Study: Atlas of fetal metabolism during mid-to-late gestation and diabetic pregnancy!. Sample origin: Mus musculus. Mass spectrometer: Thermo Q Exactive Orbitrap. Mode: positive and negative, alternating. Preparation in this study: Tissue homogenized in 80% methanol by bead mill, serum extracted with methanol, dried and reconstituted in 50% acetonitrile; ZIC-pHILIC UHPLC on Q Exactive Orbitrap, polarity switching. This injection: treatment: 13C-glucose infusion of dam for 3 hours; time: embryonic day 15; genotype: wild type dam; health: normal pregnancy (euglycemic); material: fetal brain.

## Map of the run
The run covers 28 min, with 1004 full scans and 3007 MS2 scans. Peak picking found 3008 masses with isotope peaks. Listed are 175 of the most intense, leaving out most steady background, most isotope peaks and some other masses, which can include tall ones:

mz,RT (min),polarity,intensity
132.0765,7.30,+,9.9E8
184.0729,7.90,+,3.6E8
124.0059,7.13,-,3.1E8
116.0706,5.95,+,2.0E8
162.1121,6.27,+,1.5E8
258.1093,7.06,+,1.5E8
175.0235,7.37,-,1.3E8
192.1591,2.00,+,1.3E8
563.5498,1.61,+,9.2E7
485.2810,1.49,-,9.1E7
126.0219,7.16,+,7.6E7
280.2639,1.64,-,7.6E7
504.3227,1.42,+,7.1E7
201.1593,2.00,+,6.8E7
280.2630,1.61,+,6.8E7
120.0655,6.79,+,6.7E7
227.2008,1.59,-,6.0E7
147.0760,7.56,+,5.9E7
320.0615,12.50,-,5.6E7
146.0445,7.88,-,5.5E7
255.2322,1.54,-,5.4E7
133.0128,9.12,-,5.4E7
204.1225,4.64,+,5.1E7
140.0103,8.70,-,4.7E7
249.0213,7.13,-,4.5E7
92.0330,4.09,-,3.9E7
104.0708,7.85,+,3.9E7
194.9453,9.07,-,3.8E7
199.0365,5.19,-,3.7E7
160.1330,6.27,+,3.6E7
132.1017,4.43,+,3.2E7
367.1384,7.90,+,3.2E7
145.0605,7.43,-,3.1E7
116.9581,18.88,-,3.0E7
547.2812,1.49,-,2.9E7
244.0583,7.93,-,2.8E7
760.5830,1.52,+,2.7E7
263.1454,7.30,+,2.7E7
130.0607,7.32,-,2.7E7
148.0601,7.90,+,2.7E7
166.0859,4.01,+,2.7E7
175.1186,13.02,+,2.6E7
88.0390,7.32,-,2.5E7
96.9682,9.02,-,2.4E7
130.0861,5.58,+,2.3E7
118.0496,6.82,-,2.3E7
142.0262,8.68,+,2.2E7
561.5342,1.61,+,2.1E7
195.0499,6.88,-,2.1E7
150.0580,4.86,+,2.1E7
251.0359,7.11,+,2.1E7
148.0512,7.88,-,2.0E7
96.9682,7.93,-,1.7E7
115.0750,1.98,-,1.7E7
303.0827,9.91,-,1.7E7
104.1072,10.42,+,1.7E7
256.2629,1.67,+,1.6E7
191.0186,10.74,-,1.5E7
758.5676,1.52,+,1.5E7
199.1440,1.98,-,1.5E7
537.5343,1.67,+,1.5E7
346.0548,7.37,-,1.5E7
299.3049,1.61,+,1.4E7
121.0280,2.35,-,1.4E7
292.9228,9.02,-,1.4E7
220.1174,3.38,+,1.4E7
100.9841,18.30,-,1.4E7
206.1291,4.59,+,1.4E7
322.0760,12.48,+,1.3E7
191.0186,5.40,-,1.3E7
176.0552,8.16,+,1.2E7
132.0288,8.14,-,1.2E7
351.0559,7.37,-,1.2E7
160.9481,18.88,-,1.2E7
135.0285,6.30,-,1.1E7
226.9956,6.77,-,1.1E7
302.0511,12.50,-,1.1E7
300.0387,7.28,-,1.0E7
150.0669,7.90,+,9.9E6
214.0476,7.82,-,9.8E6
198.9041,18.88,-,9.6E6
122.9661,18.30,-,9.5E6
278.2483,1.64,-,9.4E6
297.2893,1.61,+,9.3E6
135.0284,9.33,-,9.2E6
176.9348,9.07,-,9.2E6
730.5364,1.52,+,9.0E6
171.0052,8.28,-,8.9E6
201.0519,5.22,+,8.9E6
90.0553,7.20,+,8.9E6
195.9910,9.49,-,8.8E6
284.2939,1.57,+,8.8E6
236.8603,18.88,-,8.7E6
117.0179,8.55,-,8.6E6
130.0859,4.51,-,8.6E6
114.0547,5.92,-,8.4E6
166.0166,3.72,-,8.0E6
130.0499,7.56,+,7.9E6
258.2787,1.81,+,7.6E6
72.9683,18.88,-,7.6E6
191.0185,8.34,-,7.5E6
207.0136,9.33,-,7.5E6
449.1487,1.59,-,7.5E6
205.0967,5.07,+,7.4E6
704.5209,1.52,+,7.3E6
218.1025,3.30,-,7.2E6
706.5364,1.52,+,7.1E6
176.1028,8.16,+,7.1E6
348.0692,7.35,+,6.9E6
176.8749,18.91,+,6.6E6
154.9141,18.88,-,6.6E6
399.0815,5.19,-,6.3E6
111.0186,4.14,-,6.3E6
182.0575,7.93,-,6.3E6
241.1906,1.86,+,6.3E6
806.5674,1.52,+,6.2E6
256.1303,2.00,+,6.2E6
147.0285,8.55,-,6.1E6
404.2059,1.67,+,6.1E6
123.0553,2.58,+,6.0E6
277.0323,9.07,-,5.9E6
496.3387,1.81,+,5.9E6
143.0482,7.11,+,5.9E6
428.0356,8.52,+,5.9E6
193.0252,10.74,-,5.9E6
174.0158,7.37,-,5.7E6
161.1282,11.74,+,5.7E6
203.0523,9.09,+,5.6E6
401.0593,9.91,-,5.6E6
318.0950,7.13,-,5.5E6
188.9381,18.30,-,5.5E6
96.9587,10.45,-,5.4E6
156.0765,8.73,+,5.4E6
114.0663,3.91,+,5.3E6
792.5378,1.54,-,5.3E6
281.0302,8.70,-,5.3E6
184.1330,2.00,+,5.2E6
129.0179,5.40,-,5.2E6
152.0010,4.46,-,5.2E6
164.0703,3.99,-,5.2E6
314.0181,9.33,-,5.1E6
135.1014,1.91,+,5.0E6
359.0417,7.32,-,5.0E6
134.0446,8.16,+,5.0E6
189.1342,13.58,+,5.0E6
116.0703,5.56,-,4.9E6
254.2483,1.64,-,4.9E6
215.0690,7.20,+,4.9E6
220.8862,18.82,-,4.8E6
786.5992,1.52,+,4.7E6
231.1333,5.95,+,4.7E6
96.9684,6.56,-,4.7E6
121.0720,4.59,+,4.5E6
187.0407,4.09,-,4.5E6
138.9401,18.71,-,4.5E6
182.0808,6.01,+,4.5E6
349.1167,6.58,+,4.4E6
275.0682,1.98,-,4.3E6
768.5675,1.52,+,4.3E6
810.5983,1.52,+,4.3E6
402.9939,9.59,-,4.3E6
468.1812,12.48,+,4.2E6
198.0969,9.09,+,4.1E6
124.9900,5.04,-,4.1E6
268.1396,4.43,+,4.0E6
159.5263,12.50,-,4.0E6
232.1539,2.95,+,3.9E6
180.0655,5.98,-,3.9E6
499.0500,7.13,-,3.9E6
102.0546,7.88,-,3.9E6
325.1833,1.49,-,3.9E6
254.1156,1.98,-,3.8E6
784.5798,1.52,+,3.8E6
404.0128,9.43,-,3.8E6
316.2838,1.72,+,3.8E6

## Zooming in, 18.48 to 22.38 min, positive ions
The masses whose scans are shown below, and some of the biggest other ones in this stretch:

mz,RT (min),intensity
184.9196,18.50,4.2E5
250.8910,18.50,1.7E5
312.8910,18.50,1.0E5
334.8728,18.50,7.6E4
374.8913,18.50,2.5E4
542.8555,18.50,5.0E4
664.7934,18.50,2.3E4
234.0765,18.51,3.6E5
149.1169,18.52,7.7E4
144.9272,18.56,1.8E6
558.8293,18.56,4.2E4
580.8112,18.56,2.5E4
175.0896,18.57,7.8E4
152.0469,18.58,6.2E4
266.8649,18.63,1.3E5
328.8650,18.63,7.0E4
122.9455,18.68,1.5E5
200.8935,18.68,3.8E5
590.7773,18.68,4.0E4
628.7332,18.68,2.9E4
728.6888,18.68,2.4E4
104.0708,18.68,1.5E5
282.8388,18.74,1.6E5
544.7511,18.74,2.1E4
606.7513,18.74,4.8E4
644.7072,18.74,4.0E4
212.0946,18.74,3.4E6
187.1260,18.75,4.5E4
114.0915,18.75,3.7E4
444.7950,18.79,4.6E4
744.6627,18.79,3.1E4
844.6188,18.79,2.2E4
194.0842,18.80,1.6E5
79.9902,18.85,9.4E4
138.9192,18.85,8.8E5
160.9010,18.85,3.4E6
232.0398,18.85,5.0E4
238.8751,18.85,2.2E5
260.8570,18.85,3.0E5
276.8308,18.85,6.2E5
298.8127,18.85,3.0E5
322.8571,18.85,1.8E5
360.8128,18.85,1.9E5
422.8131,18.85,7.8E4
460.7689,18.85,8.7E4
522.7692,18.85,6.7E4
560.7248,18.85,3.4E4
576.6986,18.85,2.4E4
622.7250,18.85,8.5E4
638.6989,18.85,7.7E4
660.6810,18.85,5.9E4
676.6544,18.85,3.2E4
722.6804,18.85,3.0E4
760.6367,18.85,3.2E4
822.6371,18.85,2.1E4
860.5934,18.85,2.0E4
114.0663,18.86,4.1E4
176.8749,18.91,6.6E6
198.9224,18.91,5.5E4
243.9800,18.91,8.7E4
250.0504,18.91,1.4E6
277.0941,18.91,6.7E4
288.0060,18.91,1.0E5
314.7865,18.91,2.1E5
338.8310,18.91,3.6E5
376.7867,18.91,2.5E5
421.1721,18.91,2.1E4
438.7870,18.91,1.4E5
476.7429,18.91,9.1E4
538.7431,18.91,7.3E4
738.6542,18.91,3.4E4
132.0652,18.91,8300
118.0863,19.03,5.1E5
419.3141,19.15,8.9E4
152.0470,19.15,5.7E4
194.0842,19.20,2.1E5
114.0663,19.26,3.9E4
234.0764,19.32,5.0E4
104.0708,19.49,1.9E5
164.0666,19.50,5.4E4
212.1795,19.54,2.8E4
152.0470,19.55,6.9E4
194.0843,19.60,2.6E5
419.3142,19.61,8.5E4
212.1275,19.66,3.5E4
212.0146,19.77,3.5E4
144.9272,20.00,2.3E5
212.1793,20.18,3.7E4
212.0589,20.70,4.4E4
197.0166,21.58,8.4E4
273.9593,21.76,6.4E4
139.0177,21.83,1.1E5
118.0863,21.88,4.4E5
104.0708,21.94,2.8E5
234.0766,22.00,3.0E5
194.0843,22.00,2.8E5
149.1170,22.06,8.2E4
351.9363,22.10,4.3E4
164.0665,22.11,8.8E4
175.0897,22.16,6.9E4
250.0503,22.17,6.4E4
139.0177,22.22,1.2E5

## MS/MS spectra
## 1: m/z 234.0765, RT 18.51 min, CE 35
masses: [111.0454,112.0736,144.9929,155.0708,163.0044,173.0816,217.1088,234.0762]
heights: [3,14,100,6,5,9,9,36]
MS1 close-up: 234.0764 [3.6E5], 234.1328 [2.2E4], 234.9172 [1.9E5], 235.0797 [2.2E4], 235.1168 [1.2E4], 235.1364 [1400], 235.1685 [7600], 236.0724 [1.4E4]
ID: [M+Na]+ of C7H17NO4S; best candidate, uncertain: C[N+](C)(CCO)CCCS(=O)(=O)[O-]. Confidence 0.59. Class: Organic sulfonic acids and derivatives.
Assigned peaks:
  112.0736: C4H11NNaO+
  144.9929: C3H6NaO3S+ (loss of C4H11NO)
  163.0044: C3H8NaO4S+ (loss of C4H9N)
  234.0762: C7H17NNaO4S+ precursor
Chance of each structure for C7H17NO4S [M+Na]+:
  0.59 C[N+](C)(CCO)CCCS(=O)(=O)[O-]
  0.41 none of these

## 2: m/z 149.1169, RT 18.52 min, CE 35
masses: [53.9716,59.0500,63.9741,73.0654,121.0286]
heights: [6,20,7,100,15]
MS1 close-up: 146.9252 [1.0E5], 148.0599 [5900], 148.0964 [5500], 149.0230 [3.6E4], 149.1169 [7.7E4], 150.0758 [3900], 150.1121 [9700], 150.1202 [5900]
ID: The ion is C7H17O3+. A better scan would help confirm this. Confidence 0.97.
Assigned peaks:
  59.0500: C3H7O+ (loss of C4H10O2)
  73.0654: C4H9O+ (loss of C3H8O2)

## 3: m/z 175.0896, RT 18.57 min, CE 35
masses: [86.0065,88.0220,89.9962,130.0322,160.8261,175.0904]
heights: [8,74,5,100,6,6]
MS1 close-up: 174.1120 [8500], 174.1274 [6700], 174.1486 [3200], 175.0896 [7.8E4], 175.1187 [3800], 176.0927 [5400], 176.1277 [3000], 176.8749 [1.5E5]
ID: [M+H]+ of C7H14N2OS; best candidate, uncertain: N,N-dimethylmorpholine-4-carbothioamide, CN(C)C(=S)N1CCOCC1. Confidence 0.59.
Assigned peaks:
  86.0065: C3H4NS+ (loss of C4H11NO)
  88.0220: C3H6NS+ (loss of C4H9NO)
  130.0322: C5H8NOS+ (loss of C2H7N)
  175.0904: C7H15N2OS+ precursor
Chance of each structure for C7H14N2OS [M+H]+:
  0.59 N,N-dimethylmorpholine-4-carbothioamide, CN(C)C(=S)N1CCOCC1
  0.41 none of these

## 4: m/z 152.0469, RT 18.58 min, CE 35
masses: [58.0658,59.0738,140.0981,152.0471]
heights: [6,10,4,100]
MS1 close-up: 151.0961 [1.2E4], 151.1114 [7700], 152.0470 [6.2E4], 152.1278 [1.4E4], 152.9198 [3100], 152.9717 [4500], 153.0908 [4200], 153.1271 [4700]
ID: Best ion formula, uncertain: C6H11KNO+. This ion alone may not settle the call. Confidence 0.84.
Assigned peaks:
  58.0658: C3H8N+ (loss of C3H3KO)
  152.0471: C6H11KNO+ precursor

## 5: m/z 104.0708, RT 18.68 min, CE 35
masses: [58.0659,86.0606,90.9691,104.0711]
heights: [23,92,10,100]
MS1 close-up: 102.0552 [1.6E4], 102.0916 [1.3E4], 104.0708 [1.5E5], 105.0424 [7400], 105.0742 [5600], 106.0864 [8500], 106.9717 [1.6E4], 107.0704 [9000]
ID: [M+H]+ of C4H9NO2, probably 3-aminoisobutanoic acid, CC(CN)C(=O)O. A better scan would help confirm this. Confidence 0.74.
Assigned peaks:
  58.0659: C3H8N+ (loss of CH2O2)
  86.0606: C4H8NO+ (loss of H2O)
  104.0711: C4H10NO2+ precursor
Chance of each structure for C4H9NO2 [M+H]+:
  0.74 3-aminoisobutanoic acid, CC(CN)C(=O)O
  0.26 none of these

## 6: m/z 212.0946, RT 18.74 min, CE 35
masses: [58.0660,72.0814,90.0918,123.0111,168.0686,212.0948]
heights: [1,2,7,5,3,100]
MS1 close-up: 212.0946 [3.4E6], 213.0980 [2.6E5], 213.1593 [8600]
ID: The ion is C7H18NO4S+. Confidence 1.00. Class: Organic sulfonic acids and derivatives.
Assigned peaks:
  58.0660: C3H8N+
  72.0814: C4H10N+
  90.0918: C4H12NO+
  123.0111: C3H7O3S+ (loss of C4H11NO)
  168.0686: C5H14NO3S+ (loss of C2H4O)
  212.0948: C7H18NO4S+ precursor

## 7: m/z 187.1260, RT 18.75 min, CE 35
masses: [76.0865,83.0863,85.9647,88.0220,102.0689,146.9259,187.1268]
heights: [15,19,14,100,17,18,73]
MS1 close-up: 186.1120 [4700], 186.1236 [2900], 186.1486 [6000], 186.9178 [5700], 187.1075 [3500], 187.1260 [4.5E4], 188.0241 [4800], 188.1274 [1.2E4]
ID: By mass alone: 83.0863 C6H11+, 76.0865 C2H10N3+.

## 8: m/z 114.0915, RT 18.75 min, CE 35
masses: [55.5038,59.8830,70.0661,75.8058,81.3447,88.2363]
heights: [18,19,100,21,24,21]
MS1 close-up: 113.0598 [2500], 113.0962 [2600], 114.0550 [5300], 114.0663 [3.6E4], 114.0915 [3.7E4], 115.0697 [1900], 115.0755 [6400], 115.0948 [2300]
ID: The ion is C6H12NO+. A better scan would help confirm this. Much of the strong signal is not assigned to this ion. The spectrum may be mixed.

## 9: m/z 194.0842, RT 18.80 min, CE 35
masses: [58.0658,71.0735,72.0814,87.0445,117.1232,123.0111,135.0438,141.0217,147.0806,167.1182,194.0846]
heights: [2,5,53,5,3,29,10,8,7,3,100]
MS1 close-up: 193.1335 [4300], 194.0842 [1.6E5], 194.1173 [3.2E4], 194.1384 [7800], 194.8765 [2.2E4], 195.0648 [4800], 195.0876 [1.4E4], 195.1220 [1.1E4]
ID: Best ion formula, uncertain: C7H16NO3S+. Confidence 0.77.
Assigned peaks:
  58.0658: C3H8N+
  72.0814: C4H10N+
  87.0445: C4H7O2+
  123.0111: C3H7O3S+ (loss of C4H9N)
  194.0846: C7H16NO3S+ precursor

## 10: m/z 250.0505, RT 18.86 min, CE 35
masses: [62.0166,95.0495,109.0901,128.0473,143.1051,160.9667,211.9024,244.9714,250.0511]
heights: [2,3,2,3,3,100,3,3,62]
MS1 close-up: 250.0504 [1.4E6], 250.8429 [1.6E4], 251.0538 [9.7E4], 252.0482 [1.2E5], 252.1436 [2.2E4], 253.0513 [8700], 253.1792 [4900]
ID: Reads as inorganic or metal-containing ion. Confidence 0.65.

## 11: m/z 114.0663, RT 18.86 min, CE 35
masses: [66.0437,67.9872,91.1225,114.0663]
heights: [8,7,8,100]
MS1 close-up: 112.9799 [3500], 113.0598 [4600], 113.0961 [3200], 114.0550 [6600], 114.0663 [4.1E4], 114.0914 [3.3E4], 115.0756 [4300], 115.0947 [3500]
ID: Best ion formula, uncertain: C4H8N3O+. This ion alone may not settle the call.

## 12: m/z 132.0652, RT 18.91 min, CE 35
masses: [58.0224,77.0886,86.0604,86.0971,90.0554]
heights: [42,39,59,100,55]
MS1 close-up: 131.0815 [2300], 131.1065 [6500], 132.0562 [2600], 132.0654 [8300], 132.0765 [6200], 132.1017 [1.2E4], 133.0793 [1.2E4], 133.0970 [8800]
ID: Ion C5H10NO3+, likely [M+H]+ of C5H9NO3; structure open. Much of the strong signal is not assigned to this ion. The spectrum may be mixed.

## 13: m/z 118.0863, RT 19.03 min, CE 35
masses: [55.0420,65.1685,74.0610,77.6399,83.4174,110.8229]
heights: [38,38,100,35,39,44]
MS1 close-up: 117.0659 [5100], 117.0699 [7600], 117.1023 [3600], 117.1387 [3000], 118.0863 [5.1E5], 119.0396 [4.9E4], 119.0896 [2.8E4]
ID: Best ion formula, uncertain: C5H12NO2+. A better scan would help confirm this. Much of the strong signal is not assigned to this ion.

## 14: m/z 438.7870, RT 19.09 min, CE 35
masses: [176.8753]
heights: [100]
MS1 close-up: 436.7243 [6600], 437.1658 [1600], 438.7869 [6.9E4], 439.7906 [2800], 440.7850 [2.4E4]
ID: Reads as inorganic or metal-containing ion. Confidence 0.65.

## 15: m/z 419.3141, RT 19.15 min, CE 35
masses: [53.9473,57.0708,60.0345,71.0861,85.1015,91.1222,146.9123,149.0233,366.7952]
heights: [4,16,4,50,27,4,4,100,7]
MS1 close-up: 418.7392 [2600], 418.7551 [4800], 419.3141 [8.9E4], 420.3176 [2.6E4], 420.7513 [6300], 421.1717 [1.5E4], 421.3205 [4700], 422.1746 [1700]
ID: Ion C26H43O4+, likely [M+H]+ of C26H42O4; structure open. Confidence 0.98. Class: Benzene and substituted derivatives.
Assigned peaks:
  57.0708: C4H9+
  71.0861: C5H11+
  85.1015: C6H13+
  149.0233: C8H5O3+

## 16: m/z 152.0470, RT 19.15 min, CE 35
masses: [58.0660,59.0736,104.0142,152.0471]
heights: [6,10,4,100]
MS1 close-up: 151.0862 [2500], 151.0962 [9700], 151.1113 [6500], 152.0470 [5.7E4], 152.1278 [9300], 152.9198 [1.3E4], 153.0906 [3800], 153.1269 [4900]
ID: Best ion formula, uncertain: C6H11KNO+. This ion alone may not settle the call. Confidence 0.86.
Assigned peaks:
  58.0660: C3H8N+ (loss of C3H3KO)
  152.0471: C6H11KNO+ precursor

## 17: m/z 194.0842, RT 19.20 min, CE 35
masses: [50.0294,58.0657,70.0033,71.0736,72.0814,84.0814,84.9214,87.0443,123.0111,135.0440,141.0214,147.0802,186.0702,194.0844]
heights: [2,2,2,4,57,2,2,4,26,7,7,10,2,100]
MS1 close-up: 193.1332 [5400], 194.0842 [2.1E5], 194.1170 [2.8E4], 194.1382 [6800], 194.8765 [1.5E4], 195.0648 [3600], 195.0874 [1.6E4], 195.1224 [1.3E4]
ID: Best ion formula, uncertain: C7H16NO3S+. Confidence 0.77.
Assigned peaks:
  58.0657: C3H8N+
  72.0814: C4H10N+
  87.0443: C4H7O2+
  123.0111: C3H7O3S+ (loss of C4H9N)
  194.0844: C7H16NO3S+ precursor

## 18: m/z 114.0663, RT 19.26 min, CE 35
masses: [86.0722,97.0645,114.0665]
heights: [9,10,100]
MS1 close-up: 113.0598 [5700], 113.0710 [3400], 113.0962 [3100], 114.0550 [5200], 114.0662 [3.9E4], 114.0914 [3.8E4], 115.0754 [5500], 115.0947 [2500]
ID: Ion C4H8N3O+, likely [M+H]+ of C4H7N3O; structure open. A better scan would help confirm this. Confidence 0.71. The spectrum may be mixed.
Assigned peaks:
  86.0722: C3H8N3+ (loss of CO)
  114.0665: C4H8N3O+ precursor
Chance of each structure:
  0.22 Creatinine, CN1CC(=O)NC1=N as [M+H]+
  0.05 Creatine, CN(CC(=O)O)C(=N)N as [M+H-H2O]+
  0.73 none of these

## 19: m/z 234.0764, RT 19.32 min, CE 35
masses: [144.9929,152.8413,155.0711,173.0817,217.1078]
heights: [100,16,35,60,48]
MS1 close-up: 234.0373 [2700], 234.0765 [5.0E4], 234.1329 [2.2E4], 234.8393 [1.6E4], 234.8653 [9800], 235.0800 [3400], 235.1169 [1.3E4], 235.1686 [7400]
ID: Best ion formula, uncertain: C7H17NNaO4S+. A better scan would help confirm this.

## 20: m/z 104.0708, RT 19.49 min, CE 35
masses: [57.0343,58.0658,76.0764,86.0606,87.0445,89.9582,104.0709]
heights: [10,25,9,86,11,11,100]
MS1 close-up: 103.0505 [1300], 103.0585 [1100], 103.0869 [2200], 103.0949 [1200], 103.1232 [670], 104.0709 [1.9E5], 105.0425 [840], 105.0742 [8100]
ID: [M+H]+ of C4H9NO2; best candidate, uncertain: 3-aminoisobutanoic acid, CC(CN)C(=O)O. Confidence 0.61.
Assigned peaks:
  57.0343: C3H5O+ (loss of CH5NO)
  58.0658: C3H8N+ (loss of CH2O2)
  76.0764: C3H10NO+ (loss of CO)
  86.0606: C4H8NO+ (loss of H2O)
  87.0445: C4H7O2+ (loss of NH3)
  104.0709: C4H10NO2+ precursor
Chance of each structure for C4H9NO2 [M+H]+:
  0.61 3-aminoisobutanoic acid, CC(CN)C(=O)O
  0.39 none of these

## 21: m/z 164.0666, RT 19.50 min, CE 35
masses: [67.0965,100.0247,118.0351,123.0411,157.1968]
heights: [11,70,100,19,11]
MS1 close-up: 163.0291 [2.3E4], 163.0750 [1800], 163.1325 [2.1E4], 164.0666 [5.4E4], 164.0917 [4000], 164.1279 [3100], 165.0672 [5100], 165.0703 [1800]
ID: Reads as magnesium adduct ion (MgC6H10N3O+). Confidence 0.87.

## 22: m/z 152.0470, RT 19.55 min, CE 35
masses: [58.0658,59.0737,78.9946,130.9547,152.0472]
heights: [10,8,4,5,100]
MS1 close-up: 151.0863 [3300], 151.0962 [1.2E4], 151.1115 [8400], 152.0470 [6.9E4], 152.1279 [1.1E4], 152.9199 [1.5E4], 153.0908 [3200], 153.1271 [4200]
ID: Best ion formula, uncertain: C6H11KNO+. This ion alone may not settle the call. Confidence 0.82.
Assigned peaks:
  58.0658: C3H8N+ (loss of C3H3KO)
  78.9946: C3H4K+ (loss of C3H7NO)
  152.0472: C6H11KNO+ precursor

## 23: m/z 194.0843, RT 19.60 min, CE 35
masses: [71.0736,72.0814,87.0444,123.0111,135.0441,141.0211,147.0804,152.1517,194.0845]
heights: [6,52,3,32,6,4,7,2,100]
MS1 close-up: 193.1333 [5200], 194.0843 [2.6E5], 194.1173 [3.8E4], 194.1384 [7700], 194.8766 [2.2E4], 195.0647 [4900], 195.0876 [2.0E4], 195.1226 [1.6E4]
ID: Best ion formula, uncertain: C7H16NO3S+. Confidence 0.77.
Assigned peaks:
  72.0814: C4H10N+
  87.0444: C4H7O2+
  123.0111: C3H7O3S+ (loss of C4H9N)
  194.0845: C7H16NO3S+ precursor

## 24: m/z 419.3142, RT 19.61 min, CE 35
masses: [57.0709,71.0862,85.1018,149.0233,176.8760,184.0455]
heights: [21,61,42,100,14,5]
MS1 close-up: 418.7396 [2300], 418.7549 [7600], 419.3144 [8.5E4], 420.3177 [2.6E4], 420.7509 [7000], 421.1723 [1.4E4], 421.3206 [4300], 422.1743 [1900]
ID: Tentative formulas, best first: C26H43O4+ 0.83. Assuming C26H43O4+: assigned ions: 149.0233 C8H5O3+, 85.1018 C6H13+, 71.0862 C5H11+. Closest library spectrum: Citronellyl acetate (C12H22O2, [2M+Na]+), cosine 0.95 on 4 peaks; too weak to name it.

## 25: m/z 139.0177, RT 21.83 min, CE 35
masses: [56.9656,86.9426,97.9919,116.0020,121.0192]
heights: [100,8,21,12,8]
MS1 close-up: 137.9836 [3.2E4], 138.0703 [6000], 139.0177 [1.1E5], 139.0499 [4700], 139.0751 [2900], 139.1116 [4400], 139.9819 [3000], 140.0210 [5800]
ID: Reads as calcium adduct ion (CaC4H7N2O+). A better scan would help confirm this. Confidence 0.90.

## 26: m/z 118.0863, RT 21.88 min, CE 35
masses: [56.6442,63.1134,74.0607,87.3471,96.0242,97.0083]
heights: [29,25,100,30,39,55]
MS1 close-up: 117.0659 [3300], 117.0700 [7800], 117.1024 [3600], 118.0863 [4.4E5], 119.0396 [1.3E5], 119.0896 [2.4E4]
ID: Best ion formula, uncertain: C5H12NO2+. A better scan would help confirm this. Much of the strong signal is not assigned to this ion.

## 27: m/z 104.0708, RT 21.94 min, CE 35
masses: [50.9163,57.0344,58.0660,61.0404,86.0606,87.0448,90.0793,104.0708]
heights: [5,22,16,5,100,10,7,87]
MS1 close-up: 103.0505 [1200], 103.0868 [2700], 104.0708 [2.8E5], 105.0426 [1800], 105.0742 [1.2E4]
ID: The ion is C4H10NO2+. A better scan would help confirm this. Confidence 0.95.
Assigned peaks:
  57.0344: C3H5O+ (loss of CH5NO)
  58.0660: C3H8N+ (loss of CH2O2)
  86.0606: C4H8NO+ (loss of H2O)
  87.0448: C4H7O2+ (loss of NH3)
  104.0708: C4H10NO2+ precursor
Chance of each structure:
  0.07 HBA, CC(O)CC(N)=O as [M+H]+
  0.04 3-Aminobutanoic acid, CC(N)CC(=O)O as [M+H]+
  0.04 gamma-Butyrolactone, O=C1CCCO1 as [M+NH4]+
  0.85 none of these

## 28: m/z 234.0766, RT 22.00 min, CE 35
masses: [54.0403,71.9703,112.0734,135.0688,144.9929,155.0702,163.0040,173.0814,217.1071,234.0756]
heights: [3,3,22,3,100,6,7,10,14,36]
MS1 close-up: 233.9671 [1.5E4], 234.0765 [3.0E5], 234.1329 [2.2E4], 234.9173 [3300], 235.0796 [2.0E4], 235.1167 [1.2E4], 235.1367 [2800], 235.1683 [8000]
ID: [M+Na]+ of C7H17NO4S; best candidate, uncertain: C[N+](C)(CCO)CCCS(=O)(=O)[O-]. Confidence 0.59. Class: Organic sulfonic acids and derivatives.
Assigned peaks:
  112.0734: C4H11NNaO+
  144.9929: C3H6NaO3S+ (loss of C4H11NO)
  163.0040: C3H8NaO4S+ (loss of C4H9N)
  234.0756: C7H17NNaO4S+ precursor
Chance of each structure for C7H17NO4S [M+Na]+:
  0.59 C[N+](C)(CCO)CCCS(=O)(=O)[O-]
  0.41 none of these

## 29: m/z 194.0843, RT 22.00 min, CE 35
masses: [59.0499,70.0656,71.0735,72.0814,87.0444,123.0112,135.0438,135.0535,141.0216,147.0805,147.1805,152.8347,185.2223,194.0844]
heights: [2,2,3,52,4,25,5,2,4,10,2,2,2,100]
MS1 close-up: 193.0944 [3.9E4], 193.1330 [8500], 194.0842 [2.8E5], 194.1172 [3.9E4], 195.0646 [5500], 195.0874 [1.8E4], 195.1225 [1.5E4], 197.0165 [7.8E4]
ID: Best ion formula, uncertain: C7H16NO3S+. Confidence 0.77.
Assigned peaks:
  70.0656: C4H8N+
  72.0814: C4H10N+
  87.0444: C4H7O2+
  123.0112: C3H7O3S+ (loss of C4H9N)
  194.0844: C7H16NO3S+ precursor

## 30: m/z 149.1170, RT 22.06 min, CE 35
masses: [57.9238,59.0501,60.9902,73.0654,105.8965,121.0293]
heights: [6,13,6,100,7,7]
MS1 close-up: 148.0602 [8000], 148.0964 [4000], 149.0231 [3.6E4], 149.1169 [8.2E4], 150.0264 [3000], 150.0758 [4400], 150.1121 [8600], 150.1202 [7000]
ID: The ion is C7H17O3+. A better scan would help confirm this. Confidence 0.96.
Assigned peaks:
  59.0501: C3H7O+ (loss of C4H10O2)
  73.0654: C4H9O+ (loss of C3H8O2)
Chance of each structure for C7H16O3 [M+H]+:
  0.20 1-(1-methoxypropan-2-yloxy)propan-2-ol, COCC(C)OCC(C)O
  0.80 none of these

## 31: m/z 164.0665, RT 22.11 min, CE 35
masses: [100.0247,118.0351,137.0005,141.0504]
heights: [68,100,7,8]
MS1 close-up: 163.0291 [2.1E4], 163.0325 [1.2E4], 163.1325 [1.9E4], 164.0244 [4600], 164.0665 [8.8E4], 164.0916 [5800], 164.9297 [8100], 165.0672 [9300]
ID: Reads as magnesium adduct ion (MgC6H10N3O+). Confidence 0.87.

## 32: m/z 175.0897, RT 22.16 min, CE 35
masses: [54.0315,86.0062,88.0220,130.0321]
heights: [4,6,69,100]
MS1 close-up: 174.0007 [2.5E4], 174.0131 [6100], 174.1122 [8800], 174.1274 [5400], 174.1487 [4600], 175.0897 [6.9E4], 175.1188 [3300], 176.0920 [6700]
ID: [M+H]+ of C7H14N2OS; best candidate, uncertain: N,N-dimethylmorpholine-4-carbothioamide, CN(C)C(=S)N1CCOCC1. Confidence 0.59.
Assigned peaks:
  86.0062: C3H4NS+ (loss of C4H11NO)
  88.0220: C3H6NS+ (loss of C4H9NO)
  130.0321: C5H8NOS+ (loss of C2H7N)
Chance of each structure for C7H14N2OS [M+H]+:
  0.59 N,N-dimethylmorpholine-4-carbothioamide, CN(C)C(=S)N1CCOCC1
  0.41 none of these

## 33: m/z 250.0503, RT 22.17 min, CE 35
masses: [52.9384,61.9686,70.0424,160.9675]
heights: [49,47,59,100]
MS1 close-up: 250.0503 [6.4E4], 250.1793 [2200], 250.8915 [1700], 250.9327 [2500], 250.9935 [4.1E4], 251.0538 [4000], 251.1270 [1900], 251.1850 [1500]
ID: Reads as inorganic or metal-containing ion. Confidence 0.65.

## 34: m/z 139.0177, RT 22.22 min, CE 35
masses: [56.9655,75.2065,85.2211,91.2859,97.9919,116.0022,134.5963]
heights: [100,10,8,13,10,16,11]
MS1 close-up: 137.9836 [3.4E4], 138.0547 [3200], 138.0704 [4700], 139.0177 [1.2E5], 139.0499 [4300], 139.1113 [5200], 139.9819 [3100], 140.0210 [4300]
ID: Reads as calcium adduct ion (CaC4H7N2O+). A better scan would help confirm this. Confidence 0.90.

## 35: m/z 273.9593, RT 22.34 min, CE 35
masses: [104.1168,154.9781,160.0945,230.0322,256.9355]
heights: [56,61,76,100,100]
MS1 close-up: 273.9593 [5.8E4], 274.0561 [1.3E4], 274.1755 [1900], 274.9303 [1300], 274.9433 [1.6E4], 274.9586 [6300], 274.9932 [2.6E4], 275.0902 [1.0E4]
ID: Best ion formula, uncertain: C5H6ClN5NaOS2+. A better scan would help confirm this. Much of the strong signal is not assigned to this ion.

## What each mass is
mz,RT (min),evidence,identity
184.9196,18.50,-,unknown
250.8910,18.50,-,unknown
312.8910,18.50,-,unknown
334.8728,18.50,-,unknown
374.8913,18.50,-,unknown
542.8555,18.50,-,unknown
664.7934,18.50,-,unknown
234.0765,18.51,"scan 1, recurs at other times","tentatively C[N+](C)(CCO)CCCS(=O)(=O)[O-], C7H17NO4S [M+Na]+, usually a lab contaminant (perhaps background, or a peak's tail)"
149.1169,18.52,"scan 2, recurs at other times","probably C7H17O3+ (perhaps background, or a peak's tail)"
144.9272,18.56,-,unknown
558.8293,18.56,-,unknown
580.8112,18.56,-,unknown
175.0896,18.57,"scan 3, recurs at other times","tentatively N,N-dimethylmorpholine-4-carbothioamide, C7H14N2OS [M+H]+ (perhaps background, or a peak's tail)"
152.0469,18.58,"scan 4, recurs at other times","tentatively C6H11KNO+ (perhaps background, or a peak's tail)"
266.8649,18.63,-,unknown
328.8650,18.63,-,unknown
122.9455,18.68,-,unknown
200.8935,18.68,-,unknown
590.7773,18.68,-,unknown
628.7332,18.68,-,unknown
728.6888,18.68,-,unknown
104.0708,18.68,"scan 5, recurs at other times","likely 3-aminoisobutanoic acid, C4H9NO2 [M+H]+ (perhaps background, or a peak's tail)"
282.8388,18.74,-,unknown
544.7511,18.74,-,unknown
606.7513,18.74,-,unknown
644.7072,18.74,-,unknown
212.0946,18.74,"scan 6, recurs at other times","C7H18NO4S+ (perhaps background, or a peak's tail)"
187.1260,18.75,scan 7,unknown
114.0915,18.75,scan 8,probably C6H12NO+ (the spectrum may be mixed)
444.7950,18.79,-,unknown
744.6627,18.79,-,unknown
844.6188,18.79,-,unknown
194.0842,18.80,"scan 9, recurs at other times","tentatively C7H16NO3S+ (perhaps background, or a peak's tail)"
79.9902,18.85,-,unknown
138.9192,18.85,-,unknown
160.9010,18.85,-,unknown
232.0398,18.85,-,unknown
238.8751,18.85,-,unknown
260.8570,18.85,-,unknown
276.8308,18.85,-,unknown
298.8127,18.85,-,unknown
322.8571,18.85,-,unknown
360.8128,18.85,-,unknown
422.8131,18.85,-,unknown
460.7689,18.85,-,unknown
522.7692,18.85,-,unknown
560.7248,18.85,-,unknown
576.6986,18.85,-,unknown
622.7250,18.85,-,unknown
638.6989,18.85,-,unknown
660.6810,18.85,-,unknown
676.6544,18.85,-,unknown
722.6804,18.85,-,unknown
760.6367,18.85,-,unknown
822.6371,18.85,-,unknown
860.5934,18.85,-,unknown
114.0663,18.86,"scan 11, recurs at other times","tentatively C4H8N3O+ (perhaps background, or a peak's tail)"
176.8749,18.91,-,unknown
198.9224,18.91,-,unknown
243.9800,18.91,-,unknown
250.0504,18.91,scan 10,probably an inorganic or metal-containing ion
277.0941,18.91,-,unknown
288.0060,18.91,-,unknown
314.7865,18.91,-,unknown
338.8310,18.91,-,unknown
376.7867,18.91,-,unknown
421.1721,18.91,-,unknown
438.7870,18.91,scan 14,probably an inorganic or metal-containing ion
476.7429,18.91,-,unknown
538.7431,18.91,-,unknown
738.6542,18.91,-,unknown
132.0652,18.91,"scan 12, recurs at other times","probably C5H9NO3 [M+H]+ (the spectrum may be mixed) (perhaps background, or a peak's tail)"
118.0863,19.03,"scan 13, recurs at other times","tentatively C5H12NO2+ (the spectrum may be mixed) (perhaps background, or a peak's tail)"
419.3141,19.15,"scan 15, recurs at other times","probably C26H42O4 [M+H]+ (perhaps background, or a peak's tail)"
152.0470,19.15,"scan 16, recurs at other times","tentatively C6H11KNO+ (perhaps background, or a peak's tail)"
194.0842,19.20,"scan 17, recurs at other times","tentatively C7H16NO3S+ (perhaps background, or a peak's tail)"
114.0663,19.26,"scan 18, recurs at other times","probably C4H7N3O [M+H]+ (the spectrum may be mixed) (perhaps background, or a peak's tail)"
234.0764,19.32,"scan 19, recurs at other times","tentatively C7H17NNaO4S+ (perhaps background, or a peak's tail)"
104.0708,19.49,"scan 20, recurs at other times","tentatively 3-aminoisobutanoic acid, C4H9NO2 [M+H]+ (perhaps background, or a peak's tail)"
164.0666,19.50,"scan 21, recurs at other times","probably a magnesium adduct ion (perhaps background, or a peak's tail)"
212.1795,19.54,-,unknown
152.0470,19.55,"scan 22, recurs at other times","tentatively C6H11KNO+ (perhaps background, or a peak's tail)"
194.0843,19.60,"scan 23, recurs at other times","tentatively C7H16NO3S+ (perhaps background, or a peak's tail)"
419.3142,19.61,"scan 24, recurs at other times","unknown (perhaps background, or a peak's tail)"
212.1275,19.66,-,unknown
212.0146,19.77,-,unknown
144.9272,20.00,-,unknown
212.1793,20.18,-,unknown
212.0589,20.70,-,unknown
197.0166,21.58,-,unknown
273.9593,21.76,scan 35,tentatively C5H6ClN5NaOS2+ (the spectrum may be mixed)
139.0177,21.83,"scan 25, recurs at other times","probably a calcium adduct ion (perhaps background, or a peak's tail)"
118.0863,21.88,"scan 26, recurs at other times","tentatively C5H12NO2+ (the spectrum may be mixed) (perhaps background, or a peak's tail)"
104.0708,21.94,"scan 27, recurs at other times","probably C4H10NO2+ (perhaps background, or a peak's tail)"
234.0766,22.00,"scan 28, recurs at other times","tentatively C[N+](C)(CCO)CCCS(=O)(=O)[O-], C7H17NO4S [M+Na]+, usually a lab contaminant (perhaps background, or a peak's tail)"
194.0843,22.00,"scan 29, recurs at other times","tentatively C7H16NO3S+ (perhaps background, or a peak's tail)"
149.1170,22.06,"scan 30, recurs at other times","probably C7H17O3+ (perhaps background, or a peak's tail)"
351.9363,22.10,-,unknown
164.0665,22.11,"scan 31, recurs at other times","probably a magnesium adduct ion (perhaps background, or a peak's tail)"
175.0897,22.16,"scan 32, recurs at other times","tentatively N,N-dimethylmorpholine-4-carbothioamide, C7H14N2OS [M+H]+ (perhaps background, or a peak's tail)"
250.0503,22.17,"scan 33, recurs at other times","probably an inorganic or metal-containing ion (perhaps background, or a peak's tail)"
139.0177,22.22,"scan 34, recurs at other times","probably a calcium adduct ion (perhaps background, or a peak's tail)"